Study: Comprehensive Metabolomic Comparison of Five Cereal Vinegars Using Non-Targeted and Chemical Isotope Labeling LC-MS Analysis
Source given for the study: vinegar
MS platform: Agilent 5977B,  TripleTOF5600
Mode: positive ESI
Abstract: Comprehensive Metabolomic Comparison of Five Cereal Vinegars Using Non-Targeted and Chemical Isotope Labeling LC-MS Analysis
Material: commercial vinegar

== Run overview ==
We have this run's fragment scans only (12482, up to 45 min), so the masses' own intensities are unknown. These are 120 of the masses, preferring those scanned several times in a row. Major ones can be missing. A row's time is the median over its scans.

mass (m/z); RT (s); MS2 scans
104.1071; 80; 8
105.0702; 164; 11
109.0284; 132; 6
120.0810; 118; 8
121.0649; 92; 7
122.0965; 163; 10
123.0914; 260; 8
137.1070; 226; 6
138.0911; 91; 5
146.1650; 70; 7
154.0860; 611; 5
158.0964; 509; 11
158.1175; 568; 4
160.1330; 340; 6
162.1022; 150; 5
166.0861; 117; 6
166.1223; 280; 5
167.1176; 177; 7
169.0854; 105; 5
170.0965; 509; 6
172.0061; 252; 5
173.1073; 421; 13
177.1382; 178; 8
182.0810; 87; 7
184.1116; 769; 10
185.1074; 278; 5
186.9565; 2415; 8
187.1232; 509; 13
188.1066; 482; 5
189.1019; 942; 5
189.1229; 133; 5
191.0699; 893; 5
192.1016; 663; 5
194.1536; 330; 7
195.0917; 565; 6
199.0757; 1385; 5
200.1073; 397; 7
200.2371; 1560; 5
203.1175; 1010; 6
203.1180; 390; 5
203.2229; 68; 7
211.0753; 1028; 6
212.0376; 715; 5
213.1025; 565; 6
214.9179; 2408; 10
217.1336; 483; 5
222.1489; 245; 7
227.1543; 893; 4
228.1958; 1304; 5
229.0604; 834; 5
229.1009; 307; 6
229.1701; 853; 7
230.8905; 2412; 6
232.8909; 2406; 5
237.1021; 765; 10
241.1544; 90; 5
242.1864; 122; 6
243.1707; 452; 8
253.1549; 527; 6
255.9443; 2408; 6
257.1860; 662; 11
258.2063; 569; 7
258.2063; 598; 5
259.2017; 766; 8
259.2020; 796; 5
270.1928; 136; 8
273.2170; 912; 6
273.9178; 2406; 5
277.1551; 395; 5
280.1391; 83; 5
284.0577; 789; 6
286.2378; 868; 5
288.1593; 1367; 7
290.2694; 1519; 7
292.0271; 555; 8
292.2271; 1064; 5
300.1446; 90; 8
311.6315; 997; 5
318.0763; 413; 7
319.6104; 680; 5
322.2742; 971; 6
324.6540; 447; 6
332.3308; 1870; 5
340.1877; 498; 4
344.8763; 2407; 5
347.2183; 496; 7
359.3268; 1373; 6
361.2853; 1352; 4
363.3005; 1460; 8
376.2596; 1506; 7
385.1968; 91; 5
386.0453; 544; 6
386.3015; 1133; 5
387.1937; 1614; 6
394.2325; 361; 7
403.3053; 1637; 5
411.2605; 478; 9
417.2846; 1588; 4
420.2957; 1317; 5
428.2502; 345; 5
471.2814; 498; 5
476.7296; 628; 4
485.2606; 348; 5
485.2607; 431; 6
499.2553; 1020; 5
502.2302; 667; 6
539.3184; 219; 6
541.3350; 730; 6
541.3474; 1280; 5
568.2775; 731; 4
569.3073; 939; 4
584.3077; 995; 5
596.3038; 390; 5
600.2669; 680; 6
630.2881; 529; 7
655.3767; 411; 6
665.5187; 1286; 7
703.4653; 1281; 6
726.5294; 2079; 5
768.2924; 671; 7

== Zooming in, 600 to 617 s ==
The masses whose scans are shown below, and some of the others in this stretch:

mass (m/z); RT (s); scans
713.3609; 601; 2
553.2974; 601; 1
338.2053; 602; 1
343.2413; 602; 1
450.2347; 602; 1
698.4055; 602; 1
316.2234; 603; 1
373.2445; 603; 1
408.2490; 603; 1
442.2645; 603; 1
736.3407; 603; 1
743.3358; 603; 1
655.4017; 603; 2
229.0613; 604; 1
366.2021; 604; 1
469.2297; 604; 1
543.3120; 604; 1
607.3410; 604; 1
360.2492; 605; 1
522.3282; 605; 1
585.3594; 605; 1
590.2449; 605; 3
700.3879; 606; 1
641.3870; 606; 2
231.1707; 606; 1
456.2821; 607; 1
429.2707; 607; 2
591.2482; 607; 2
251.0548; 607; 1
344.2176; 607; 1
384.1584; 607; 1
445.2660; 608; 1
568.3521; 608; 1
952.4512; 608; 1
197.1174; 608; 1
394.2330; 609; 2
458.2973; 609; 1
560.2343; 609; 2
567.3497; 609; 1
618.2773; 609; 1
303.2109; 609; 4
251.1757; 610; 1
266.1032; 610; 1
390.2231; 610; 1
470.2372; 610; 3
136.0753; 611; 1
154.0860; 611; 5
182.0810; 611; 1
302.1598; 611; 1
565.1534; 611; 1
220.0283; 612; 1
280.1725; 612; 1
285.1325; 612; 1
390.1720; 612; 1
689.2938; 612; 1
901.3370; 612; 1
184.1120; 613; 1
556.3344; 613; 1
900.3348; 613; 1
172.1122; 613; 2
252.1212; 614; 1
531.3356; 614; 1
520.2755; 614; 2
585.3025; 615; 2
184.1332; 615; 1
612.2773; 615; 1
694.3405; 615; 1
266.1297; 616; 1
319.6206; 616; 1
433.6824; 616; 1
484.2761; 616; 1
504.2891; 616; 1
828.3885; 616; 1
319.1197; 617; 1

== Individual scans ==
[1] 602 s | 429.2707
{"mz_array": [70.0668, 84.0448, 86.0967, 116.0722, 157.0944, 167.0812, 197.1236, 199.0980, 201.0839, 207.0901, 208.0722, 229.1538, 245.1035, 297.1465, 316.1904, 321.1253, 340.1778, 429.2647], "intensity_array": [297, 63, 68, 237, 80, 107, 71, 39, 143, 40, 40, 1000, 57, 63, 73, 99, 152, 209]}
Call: C20H37N4O6+; most likely C20H36N4O6 as [M+H]+. No structure assigned. (p = 0.90).
Peak assignments:
84.0448 = C4H6NO+
86.0967 = C5H12N+
167.0812 = C8H11N2O2+
197.1236 = C5H17N4O4+
229.1538 = C11H21N2O3+
245.1035 = C11H17O6+ (C9H20N4 lost)
297.1465 = C14H21N2O5+ (C6H16N2O lost)
316.1904 = C19H26NO3+
340.1778 = C17H26NO6+ (C3H11N3 lost)

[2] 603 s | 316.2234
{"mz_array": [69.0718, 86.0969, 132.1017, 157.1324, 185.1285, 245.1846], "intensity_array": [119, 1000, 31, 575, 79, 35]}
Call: C15H30N3O4+; most likely C15H29N3O4 as [M+H]+. No structure assigned. A better scan would help confirm this. (p = 0.91).
Peak assignments:
86.0969 = C5H12N+
185.1285 = C9H17N2O2+ (C6H13NO2 lost)
Candidates for C15H29N3O4 [M+H]+, with the chance of each:
Leu-Ala-Leu, CC(C)CC(N)C(=O)NC(C)C(=O)NC(CC(C)C)C(=O)O (12%)
something else (88%)

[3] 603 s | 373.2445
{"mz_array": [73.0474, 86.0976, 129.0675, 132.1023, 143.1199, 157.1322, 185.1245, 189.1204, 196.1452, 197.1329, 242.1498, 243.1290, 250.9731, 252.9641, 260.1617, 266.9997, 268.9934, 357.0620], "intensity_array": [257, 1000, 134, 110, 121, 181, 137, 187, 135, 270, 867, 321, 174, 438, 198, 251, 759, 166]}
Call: Best ion formula, uncertain: C17H33N4O5+.

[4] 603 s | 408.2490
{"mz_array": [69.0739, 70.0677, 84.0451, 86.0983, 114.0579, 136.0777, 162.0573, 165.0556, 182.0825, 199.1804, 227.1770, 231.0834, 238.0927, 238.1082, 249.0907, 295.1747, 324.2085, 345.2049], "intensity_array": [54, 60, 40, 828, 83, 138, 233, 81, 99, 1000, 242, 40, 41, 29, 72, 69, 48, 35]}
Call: C21H34N3O5+; most likely C21H33N3O5 as [M+H]+. No structure assigned. A better scan would help confirm this. (p = 0.92).
Peak assignments:
84.0451 = C4H6NO+
165.0556 = C9H9O3+
182.0825 = C9H12NO3+
199.1804 = C11H23N2O+
227.1770 = C12H23N2O2+ (C9H11NO3 lost)
324.2085 = C20H26N3O+
Candidates for C21H33N3O5 [M+H]+, with the chance of each:
Ile-Ile-Tyr, CCC(C)C(N)C(=O)NC(C(=O)NC(Cc1ccc(O)cc1)C(=O)O)C(C)CC (10%)
Ile-Leu-Tyr, CCC(C)C(N)C(=O)NC(CC(C)C)C(=O)NC(Cc1ccc(O)cc1)C(=O)O (9%)
Leu-Ile-Tyr, CCC(C)C(NC(=O)C(N)CC(C)C)C(=O)NC(Cc1ccc(O)cc1)C(=O)O (7%)
Leu-Leu-Tyr, CC(C)CC(N)C(=O)NC(CC(C)C)C(=O)NC(Cc1ccc(O)cc1)C(=O)O (6%)
something else (68%)

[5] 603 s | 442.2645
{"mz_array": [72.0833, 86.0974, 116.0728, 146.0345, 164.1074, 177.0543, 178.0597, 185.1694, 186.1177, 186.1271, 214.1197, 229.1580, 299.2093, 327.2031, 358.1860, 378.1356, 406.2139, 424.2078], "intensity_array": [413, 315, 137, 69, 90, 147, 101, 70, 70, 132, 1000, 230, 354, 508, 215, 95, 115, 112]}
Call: C20H36N5O6+; most likely C20H35N5O6 as [M+H]+. No structure assigned. (p = 0.95).
Peak assignments:
86.0974 = C5H12N+
146.0345 = C7H4N3O+
164.1074 = C10H14NO+
177.0543 = C10H9O3+
186.1271 = C13H16N+
214.1197 = C9H16N3O3+
299.2093 = C14H27N4O3+ (C6H9NO3 lost)
327.2031 = C15H27N4O4+ (C5H9NO2 lost)

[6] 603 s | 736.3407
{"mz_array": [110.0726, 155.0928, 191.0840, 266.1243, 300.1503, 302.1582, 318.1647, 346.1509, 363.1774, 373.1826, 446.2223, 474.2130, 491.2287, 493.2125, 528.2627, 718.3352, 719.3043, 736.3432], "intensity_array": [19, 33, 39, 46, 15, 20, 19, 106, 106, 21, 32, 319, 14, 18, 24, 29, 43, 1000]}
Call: C35H46N9O9+; most likely C35H45N9O9 as [M+H]+. No structure assigned. (p = 0.92). Likely class: Polypeptides.
Peak assignments:
155.0928 = C6H11N4O+
718.3352 = C35H44N9O8+ (H2O lost)
736.3432 = precursor

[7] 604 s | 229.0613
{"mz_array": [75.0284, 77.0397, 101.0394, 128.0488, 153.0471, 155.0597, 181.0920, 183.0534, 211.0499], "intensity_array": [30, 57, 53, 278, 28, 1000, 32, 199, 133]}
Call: C12H9N2O3+; most likely C12H8N2O3 as [M+H]+. No structure assigned. (p = 0.98).
Peak assignments:
77.0397 = C6H5+ (C6H4N2O3 lost)
101.0394 = C8H5+ (C4H4N2O3 lost)
128.0488 = C9H6N+ (C3H3NO3 lost)
155.0597 = C10H7N2+ (C2H2O3 lost)
211.0499 = C12H7N2O2+ (H2O lost)

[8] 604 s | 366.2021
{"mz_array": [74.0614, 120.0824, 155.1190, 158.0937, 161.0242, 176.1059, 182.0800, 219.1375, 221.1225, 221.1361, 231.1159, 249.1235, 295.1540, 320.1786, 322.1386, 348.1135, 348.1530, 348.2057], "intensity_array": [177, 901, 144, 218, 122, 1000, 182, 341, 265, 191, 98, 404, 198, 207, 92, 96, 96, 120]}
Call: Best ion formula, uncertain: C18H28N3O5+. (p = 0.54).
Peak assignments:
74.0614 = C3H8NO+
155.1190 = C8H15N2O+
158.0937 = C6H12N3O2+
161.0242 = C9H5O3+
219.1375 = C14H19O2+ (C4H9N3O3 lost)
249.1235 = C13H17N2O3+ (C5H11NO2 lost)
295.1540 = C16H23O5+ (C2H5N3 lost)
322.1386 = C15H20N3O5+ (C3H8 lost)
Candidates for C18H27N3O5 [M+H]+, with the chance of each:
Phe-Thr-Val, CC(C)C(NC(=O)C(NC(=O)C(N)Cc1ccccc1)C(C)O)C(=O)O (7%)
CC(C)C(NC(=O)C(CCO)NC(=O)C(N)Cc1ccccc1)C(=O)O (in silico) (3%)
Val-Phe-Thr, CC(C)C(N)C(=O)NC(Cc1ccccc1)C(=O)NC(C(=O)O)C(C)O (3%)
something else (87%)

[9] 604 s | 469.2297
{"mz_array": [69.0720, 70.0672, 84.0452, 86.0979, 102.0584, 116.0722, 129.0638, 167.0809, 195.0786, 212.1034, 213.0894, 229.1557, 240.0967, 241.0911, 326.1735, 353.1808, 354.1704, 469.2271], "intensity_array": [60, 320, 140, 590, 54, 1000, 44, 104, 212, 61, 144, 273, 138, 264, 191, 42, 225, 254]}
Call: The ion is C21H33N4O8+. A better scan would help confirm this.

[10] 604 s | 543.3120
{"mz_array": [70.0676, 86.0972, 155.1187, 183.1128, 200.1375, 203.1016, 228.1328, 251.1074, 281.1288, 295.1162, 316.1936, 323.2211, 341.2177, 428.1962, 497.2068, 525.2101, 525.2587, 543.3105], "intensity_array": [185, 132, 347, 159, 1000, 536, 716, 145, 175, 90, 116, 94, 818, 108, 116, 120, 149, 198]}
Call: C24H43N6O8+; most likely C24H42N6O8 as [M+H]+. No structure assigned. (p = 0.92). Likely class: Polypeptides.
Peak assignments:
86.0972 = C5H12N+
155.1187 = C8H15N2O+
183.1128 = C9H15N2O2+
228.1328 = C8H16N6O2+•
251.1074 = C17H15O2+
281.1288 = C17H17N2O2+
543.3105 = precursor

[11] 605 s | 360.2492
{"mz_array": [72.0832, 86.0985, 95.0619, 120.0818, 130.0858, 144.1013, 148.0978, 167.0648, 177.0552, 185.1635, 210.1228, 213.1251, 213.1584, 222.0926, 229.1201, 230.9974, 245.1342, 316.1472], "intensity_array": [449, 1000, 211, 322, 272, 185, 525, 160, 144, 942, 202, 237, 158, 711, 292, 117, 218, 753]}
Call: Best ion formula, uncertain: C17H34N3O5+. This ion alone may not settle the call.

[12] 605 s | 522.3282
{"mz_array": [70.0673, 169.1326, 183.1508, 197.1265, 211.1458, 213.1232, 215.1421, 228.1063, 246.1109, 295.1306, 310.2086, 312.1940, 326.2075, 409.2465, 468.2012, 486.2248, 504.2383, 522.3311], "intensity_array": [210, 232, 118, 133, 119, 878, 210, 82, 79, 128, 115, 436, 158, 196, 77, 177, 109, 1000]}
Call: C26H44N5O6+; most likely C26H43N5O6 as [M+H]+. No structure assigned. (p = 0.74).
Peak assignments:
183.1508 = C10H19N2O+
197.1265 = C8H15N5O+•
211.1458 = C11H19N2O2+
213.1232 = C10H17N2O3+
295.1306 = C14H19N2O5+
310.2086 = C11H28N5O5+
326.2075 = C16H28N3O4+ (C10H16N2O2 lost)
409.2465 = C20H33N4O5+ (C6H11NO lost)
522.3311 = precursor
Candidates for C26H43N5O6 [M+H]+, with the chance of each:
CC(C)CC(N)C(=O)N1CCCC1C(=O)NC(C(=O)N1CCCC1C(=O)N1CCCC1C(=O)O)C(C)C (38%)
something else (62%)

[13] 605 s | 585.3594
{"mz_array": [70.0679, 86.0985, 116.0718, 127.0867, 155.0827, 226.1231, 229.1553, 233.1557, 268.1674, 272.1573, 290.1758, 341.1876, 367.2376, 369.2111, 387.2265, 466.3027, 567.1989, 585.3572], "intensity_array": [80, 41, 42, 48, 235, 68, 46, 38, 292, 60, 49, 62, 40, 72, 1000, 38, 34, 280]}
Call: Best ion formula, uncertain: C27H49N6O8+. This ion alone may not settle the call. (p = 0.78).
Peak assignments:
116.0718 = C5H10NO2+
127.0867 = C6H11N2O+
155.0827 = C7H11N2O2+
226.1231 = C15H16NO+
229.1553 = C11H21N2O3+
268.1674 = C13H22N3O3+
272.1573 = C7H22N5O6+
290.1758 = C17H24NO3+
369.2111 = C12H29N6O7+
387.2265 = C17H31N4O6+ (C10H18N2O2 lost)
585.3572 = precursor

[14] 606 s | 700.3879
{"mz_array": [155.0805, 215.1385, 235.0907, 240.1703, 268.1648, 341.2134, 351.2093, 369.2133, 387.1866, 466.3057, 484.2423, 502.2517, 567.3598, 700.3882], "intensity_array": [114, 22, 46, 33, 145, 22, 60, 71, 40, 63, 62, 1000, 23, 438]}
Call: C31H54N7O11+; most likely C31H53N7O11 as [M+H]+. No structure assigned. (p = 0.97). Likely class: Carboxylic acids and derivatives.
Peak assignments:
155.0805 = C5H9N5O+•
484.2423 = C21H34N5O8+
700.3882 = precursor

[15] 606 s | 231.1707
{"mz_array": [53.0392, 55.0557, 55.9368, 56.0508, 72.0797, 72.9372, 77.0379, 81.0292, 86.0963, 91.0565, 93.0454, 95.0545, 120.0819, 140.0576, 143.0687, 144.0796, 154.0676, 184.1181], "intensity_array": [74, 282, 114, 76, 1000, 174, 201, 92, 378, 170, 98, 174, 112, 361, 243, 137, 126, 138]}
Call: C11H23N2O3+; most likely C11H22N2O3 as [M+H]+. No structure assigned.

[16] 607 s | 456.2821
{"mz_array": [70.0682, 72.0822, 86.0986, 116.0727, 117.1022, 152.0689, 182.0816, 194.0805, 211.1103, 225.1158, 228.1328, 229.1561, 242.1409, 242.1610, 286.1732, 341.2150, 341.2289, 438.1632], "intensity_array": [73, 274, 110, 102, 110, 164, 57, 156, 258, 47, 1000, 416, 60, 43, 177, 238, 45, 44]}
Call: C21H38N5O6+; most likely C21H37N5O6 as [M+H]+. No structure assigned.

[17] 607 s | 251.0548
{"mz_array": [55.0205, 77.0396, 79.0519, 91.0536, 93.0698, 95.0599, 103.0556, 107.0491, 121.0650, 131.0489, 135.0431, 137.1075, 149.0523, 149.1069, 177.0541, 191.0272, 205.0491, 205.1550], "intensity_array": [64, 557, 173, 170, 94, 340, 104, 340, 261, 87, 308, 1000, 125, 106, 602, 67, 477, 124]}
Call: C12H11O6+; most likely C12H10O6 as [M+H]+. No structure assigned. (p = 0.87).
Peak assignments:
77.0396 = C6H5+ (C6H6O6 lost)
91.0536 = C7H7+ (C5H4O6 lost)
103.0556 = C8H7+ (C4H4O6 lost)
107.0491 = C7H7O+ (C5H4O5 lost)
121.0650 = C8H9O+ (C4H2O5 lost)
131.0489 = C9H7O+ (C3H4O5 lost)
177.0541 = C10H9O3+ (C2H2O3 lost)
205.0491 = C11H9O4+ (CH2O2 lost)

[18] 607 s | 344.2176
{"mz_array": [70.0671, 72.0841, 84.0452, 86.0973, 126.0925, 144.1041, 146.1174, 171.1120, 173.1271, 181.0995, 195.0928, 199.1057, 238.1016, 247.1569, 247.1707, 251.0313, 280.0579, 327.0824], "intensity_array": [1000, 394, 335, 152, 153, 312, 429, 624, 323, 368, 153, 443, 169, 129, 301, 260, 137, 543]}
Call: The ion is C16H30N3O5+. A better scan would help confirm this.

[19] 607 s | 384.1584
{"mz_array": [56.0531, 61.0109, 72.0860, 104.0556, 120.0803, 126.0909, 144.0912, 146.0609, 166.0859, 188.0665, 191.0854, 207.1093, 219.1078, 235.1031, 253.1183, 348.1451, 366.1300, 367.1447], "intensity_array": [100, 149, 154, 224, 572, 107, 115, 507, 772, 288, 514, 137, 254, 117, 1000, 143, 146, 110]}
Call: C17H26N3O5S+; most likely C17H25N3O5S as [M+H]+. No structure assigned. (p = 0.81).
Peak assignments:
61.0109 = C2H5S+
120.0803 = C8H10N+
126.0909 = C7H12NO+
146.0609 = C9H8NO+
166.0859 = C9H12NO2+
188.0665 = C6H10N3O4+ (C11H16OS lost)
219.1078 = C13H17NS+•
235.1031 = C13H17NOS+•
253.1183 = C12H17N2O4+ (C5H9NOS lost)
Candidates for C17H25N3O5S [M+H]+, with the chance of each:
Met-Ser-Phe, CSCCC(N)C(=O)NC(CO)C(=O)NC(Cc1ccccc1)C(=O)O (20%)
Ser-Met-Phe, CSCCC(NC(=O)C(N)CO)C(=O)NC(Cc1ccccc1)C(=O)O (16%)
Met-Phe-Ser, CSCCC(N)C(=O)NC(Cc1ccccc1)C(=O)NC(CO)C(=O)O (6%)
something else (58%)

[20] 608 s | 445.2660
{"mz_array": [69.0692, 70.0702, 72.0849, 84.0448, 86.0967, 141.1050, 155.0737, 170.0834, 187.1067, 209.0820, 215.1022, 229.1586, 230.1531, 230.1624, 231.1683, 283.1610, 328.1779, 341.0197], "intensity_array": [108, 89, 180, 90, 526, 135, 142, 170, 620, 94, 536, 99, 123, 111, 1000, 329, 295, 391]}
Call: Best ion formula, uncertain: C20H37N4O7+. The call may need more than this one scan. (p = 0.56).
Peak assignments:
69.0692 = C5H9+
84.0448 = C4H6NO+
86.0967 = C5H12N+
155.0737 = C11H9N+•
170.0834 = C11H10N2+•
215.1022 = C9H15N2O4+
229.1586 = C16H21O+
283.1610 = C9H23N4O6+ (C11H14O lost)
328.1779 = C16H26NO6+ (C4H11N3O lost)

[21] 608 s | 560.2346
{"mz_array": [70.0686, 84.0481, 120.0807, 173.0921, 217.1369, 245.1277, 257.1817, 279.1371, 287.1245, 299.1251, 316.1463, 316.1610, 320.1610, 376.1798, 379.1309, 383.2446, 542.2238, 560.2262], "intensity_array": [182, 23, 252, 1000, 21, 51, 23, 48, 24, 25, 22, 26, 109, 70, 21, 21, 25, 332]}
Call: C26H34N5O9+; most likely C26H33N5O9 as [M+H]+. No structure assigned. (p = 0.76).
Peak assignments:
120.0807 = C8H10N+
173.0921 = C7H13N2O3+
320.1610 = C16H22N3O4+
376.1798 = C21H22N5O2+ (C5H12O7 lost)
Candidates for C26H33N5O9 [M+H]+, with the chance of each:
O=C(O)CCC(NC(=O)C1CCC(=O)N1)C(=O)NC(Cc1ccccc1)C(=O)N1CCCC1C(=O)NCC(=O)O (in silico) (21%)
something else (79%)

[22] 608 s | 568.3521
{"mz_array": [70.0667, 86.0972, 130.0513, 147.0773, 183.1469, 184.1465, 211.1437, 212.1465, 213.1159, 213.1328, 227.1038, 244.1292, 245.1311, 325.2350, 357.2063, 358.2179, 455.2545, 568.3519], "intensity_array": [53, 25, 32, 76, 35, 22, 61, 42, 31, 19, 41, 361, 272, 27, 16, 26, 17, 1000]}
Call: C27H47N6O7+; most likely C27H46N6O7 as [M+H]+. No structure assigned. The selected precursor is its M+1 isotope peak. (p = 0.87)

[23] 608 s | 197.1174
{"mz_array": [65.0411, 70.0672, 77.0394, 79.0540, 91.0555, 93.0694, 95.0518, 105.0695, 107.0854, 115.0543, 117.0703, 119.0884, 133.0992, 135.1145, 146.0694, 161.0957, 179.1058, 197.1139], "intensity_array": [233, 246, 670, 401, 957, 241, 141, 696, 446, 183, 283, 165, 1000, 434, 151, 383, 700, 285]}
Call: [M+H]+ of C11H16O3, probably Loliolide, CC1(C)CC(O)CC2(C)OC(=O)C=C12. (p = 0.84).
Peak assignments:
77.0394 = C6H5+ (C5H12O3 lost)
79.0540 = C6H7+ (C5H10O3 lost)
91.0555 = C7H7+ (C4H10O3 lost)
93.0694 = C7H9+ (C4H8O3 lost)
105.0695 = C8H9+ (C3H8O3 lost)
107.0854 = C8H11+ (C3H6O3 lost)
115.0543 = C9H7+
117.0703 = C9H9+
161.0957 = C11H13O+ (2 H2O lost)
Candidates for C11H16O3 [M+H]+, with the chance of each:
Loliolide, CC1(C)CC(O)CC2(C)OC(=O)C=C12 (84%)
something else (16%)

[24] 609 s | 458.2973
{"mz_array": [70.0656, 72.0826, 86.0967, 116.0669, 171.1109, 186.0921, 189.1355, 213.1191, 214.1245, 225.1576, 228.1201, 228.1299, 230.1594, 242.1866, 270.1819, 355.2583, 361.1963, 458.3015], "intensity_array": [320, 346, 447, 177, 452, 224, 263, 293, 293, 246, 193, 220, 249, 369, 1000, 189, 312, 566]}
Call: Best ion formula, uncertain: C21H40N5O6+. (p = 0.80).
Peak assignments:
70.0656 = C4H8N+
86.0967 = C5H12N+
186.0921 = C12H12NO+
189.1355 = C7H17N4O2+
213.1191 = C5H17N4O5+
214.1245 = C14H16NO+
225.1576 = C7H21N4O4+
228.1201 = C6H18N3O6+
228.1299 = C5H18N5O5+
242.1866 = C12H24N3O2+
270.1819 = C13H24N3O3+ (C8H16N2O3 lost)
361.1963 = C14H27N5O6+•
458.3015 = precursor

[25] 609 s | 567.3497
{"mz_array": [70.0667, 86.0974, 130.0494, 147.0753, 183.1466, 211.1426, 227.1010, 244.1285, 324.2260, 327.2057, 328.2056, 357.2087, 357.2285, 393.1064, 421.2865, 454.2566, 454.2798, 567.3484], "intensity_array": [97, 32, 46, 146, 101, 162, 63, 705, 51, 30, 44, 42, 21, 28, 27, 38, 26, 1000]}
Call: C27H47N6O7+; most likely C27H46N6O7 as [M+H]+. No structure assigned. (p = 0.97).
Peak assignments:
86.0974 = C5H12N+
130.0494 = C5H8NO3+
211.1426 = C9H17N5O+•
324.2260 = C12H30N5O5+
328.2056 = C24H26N+
454.2566 = C22H36N3O7+ (C5H11N3 lost)
567.3484 = precursor
Candidates for C27H46N6O7 [M+H]+, with the chance of each:
CCC(C)C(NC(=O)C1CCCN1)C(=O)NC(CC(C)C)C(=O)N1CCCC1C(=O)NC(CCC(N)=O)C(=O)O (in silico) (9%)
CC(C)CC(N)C(=O)N1CCCC1C(=O)NC(CC(C)C)C(=O)N1CCCC1C(=O)NC(CCC(N)=O)C(=O)O (in silico) (3%)
something else (88%)

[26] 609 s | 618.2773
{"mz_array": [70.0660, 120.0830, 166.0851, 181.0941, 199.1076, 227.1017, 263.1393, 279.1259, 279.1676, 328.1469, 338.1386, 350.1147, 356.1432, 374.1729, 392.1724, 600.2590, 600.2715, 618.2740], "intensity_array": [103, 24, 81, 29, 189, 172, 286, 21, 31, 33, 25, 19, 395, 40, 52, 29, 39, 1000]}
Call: C29H40N5O10+; most likely C29H39N5O10 as [M+H]+. No structure assigned. (p = 0.90).
Peak assignments:
70.0660 = C4H8N+
181.0941 = C4H13N4O4+
199.1076 = C9H15N2O3+
263.1393 = C14H19N2O3+
279.1259 = C16H15N4O+
279.1676 = C10H23N4O5+
350.1147 = C19H16N3O4+
356.1432 = C10H22N5O9+
374.1729 = C19H24N3O5+
600.2715 = C29H38N5O9+ (H2O lost)
618.2740 = precursor

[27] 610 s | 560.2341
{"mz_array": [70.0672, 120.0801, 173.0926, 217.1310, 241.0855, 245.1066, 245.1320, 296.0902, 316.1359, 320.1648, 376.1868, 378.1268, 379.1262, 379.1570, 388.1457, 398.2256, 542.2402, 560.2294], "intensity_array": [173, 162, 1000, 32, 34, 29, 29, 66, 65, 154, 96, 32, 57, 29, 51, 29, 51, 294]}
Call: C26H34N5O9+; most likely C26H33N5O9 as [M+H]+. No structure assigned. (p = 0.74).
Peak assignments:
120.0801 = C8H10N+
173.0926 = C7H13N2O3+
320.1648 = C21H22NO2+
376.1868 = C19H26N3O5+ (C7H8N2O4 lost)
379.1262 = C16H19N4O7+ (C10H15NO2 lost)
388.1457 = C14H22N5O8+ (C12H12O lost)
Candidates for C26H33N5O9 [M+H]+, with the chance of each:
O=C(O)CCC(NC(=O)C1CCC(=O)N1)C(=O)NC(Cc1ccccc1)C(=O)N1CCCC1C(=O)NCC(=O)O (in silico) (21%)
something else (79%)

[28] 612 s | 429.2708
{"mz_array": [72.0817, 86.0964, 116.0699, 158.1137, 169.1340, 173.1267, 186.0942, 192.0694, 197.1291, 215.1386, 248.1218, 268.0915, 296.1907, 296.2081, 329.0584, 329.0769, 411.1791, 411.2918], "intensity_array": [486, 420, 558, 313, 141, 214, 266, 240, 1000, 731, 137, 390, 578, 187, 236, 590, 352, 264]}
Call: Best ion formula, uncertain: C20H37N4O6+. (p = 0.78).
Peak assignments:
72.0817 = C4H10N+
86.0964 = C5H12N+
169.1340 = C9H17N2O+
192.0694 = C13H8N2+•
197.1291 = C10H17N2O2+
215.1386 = C10H19N2O3+
296.1907 = C19H24N2O+•
296.2081 = C13H30NO6+ (C7H7N3 lost)

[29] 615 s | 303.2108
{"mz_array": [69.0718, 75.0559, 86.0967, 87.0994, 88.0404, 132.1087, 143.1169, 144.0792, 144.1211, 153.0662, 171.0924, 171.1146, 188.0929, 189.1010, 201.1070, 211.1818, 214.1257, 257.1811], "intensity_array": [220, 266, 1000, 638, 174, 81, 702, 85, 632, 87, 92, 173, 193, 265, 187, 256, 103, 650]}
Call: The ion is C14H28N3O4+. The selected precursor is its M+1 isotope peak.

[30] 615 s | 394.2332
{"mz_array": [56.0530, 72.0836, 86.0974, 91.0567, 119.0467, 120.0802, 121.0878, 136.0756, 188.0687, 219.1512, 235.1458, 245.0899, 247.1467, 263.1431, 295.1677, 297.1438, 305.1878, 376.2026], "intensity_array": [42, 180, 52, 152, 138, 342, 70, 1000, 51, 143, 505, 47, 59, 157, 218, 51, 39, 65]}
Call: C20H32N3O5+; most likely C20H31N3O5 as [M+H]+. No structure assigned. (p = 0.98).
Peak assignments:
86.0974 = C5H12N+
120.0802 = C8H10N+
136.0756 = C8H10NO+
219.1512 = C13H19N2O+ (C7H13NO4 lost)
235.1458 = C13H19N2O2+ (C7H13NO3 lost)
263.1431 = C19H19O+
295.1677 = C15H23N2O4+ (C5H9NO lost)
297.1438 = C14H21N2O5+ (C6H11N lost)

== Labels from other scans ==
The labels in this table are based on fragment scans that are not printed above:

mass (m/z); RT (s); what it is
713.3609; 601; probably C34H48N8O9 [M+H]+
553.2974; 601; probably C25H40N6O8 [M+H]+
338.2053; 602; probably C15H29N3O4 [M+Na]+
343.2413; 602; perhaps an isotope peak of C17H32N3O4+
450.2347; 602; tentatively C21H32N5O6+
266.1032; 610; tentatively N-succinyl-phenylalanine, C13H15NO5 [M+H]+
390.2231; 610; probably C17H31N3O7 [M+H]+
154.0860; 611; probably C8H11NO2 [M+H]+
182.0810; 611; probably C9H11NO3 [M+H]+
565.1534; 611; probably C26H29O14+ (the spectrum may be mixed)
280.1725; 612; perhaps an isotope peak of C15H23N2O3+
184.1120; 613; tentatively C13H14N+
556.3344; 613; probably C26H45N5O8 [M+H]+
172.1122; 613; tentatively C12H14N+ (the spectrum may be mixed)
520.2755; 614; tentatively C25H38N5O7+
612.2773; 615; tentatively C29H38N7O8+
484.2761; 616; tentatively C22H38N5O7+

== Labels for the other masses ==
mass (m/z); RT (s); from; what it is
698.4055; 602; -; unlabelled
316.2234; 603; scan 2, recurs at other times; probably C15H29N3O4 [M+H]+ (perhaps background, or a peak's tail)
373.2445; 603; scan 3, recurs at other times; tentatively C17H33N4O5+ (perhaps background, or a peak's tail)
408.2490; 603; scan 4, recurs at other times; probably C21H33N3O5 [M+H]+ (perhaps background, or a peak's tail)
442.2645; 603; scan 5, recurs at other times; probably C20H35N5O6 [M+H]+ (perhaps background, or a peak's tail)
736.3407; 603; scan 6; probably C35H45N9O9 [M+H]+
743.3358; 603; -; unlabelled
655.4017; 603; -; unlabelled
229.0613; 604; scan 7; probably C12H8N2O3 [M+H]+
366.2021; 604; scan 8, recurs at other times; tentatively C18H28N3O5+ (perhaps background, or a peak's tail)
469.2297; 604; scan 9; probably C21H33N4O8+
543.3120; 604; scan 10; probably C24H42N6O8 [M+H]+
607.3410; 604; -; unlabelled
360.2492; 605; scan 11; tentatively C17H34N3O5+
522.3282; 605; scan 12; probably C26H43N5O6 [M+H]+
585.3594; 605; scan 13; tentatively C27H49N6O8+
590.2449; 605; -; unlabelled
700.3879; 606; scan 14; probably C31H53N7O11 [M+H]+
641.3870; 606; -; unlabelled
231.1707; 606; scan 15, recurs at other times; probably C11H22N2O3 [M+H]+ (perhaps background, or a peak's tail)
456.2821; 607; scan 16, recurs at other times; probably C21H37N5O6 [M+H]+ (perhaps background, or a peak's tail)
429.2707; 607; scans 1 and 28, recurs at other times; probably C20H36N4O6 [M+H]+ (perhaps background, or a peak's tail)
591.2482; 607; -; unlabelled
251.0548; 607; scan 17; probably C12H10O6 [M+H]+
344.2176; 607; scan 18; probably C16H30N3O5+
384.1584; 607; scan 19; probably C17H25N3O5S [M+H]+
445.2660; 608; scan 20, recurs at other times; tentatively C20H37N4O7+ (perhaps background, or a peak's tail)
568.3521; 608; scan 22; perhaps an isotope peak of C27H47N6O7+
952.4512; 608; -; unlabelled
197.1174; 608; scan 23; likely Loliolide, C11H16O3 [M+H]+
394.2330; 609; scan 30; probably C20H31N3O5 [M+H]+
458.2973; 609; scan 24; tentatively C21H40N5O6+
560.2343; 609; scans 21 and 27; probably C26H33N5O9 [M+H]+
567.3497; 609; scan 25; probably C27H46N6O7 [M+H]+
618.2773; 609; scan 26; probably C29H39N5O10 [M+H]+
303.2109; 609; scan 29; perhaps an isotope peak of C14H28N3O4+
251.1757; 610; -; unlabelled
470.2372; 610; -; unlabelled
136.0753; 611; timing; probably [M+H-H2O]+ of the molecule that gives 154.0860 (C8H11NO2)
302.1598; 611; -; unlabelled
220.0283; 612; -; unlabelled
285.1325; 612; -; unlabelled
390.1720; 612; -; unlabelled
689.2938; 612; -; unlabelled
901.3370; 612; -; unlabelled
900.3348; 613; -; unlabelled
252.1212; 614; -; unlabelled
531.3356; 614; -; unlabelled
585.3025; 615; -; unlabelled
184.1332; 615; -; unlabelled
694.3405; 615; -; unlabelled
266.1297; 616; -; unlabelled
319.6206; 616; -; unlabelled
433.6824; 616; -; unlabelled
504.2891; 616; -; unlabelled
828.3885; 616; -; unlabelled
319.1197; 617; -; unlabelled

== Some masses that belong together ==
- At 611 s, 2 masses probably come from one molecule, C8H11NO2: 154.0860 [M+H]+ and 136.0753 [M+H-H2O]+.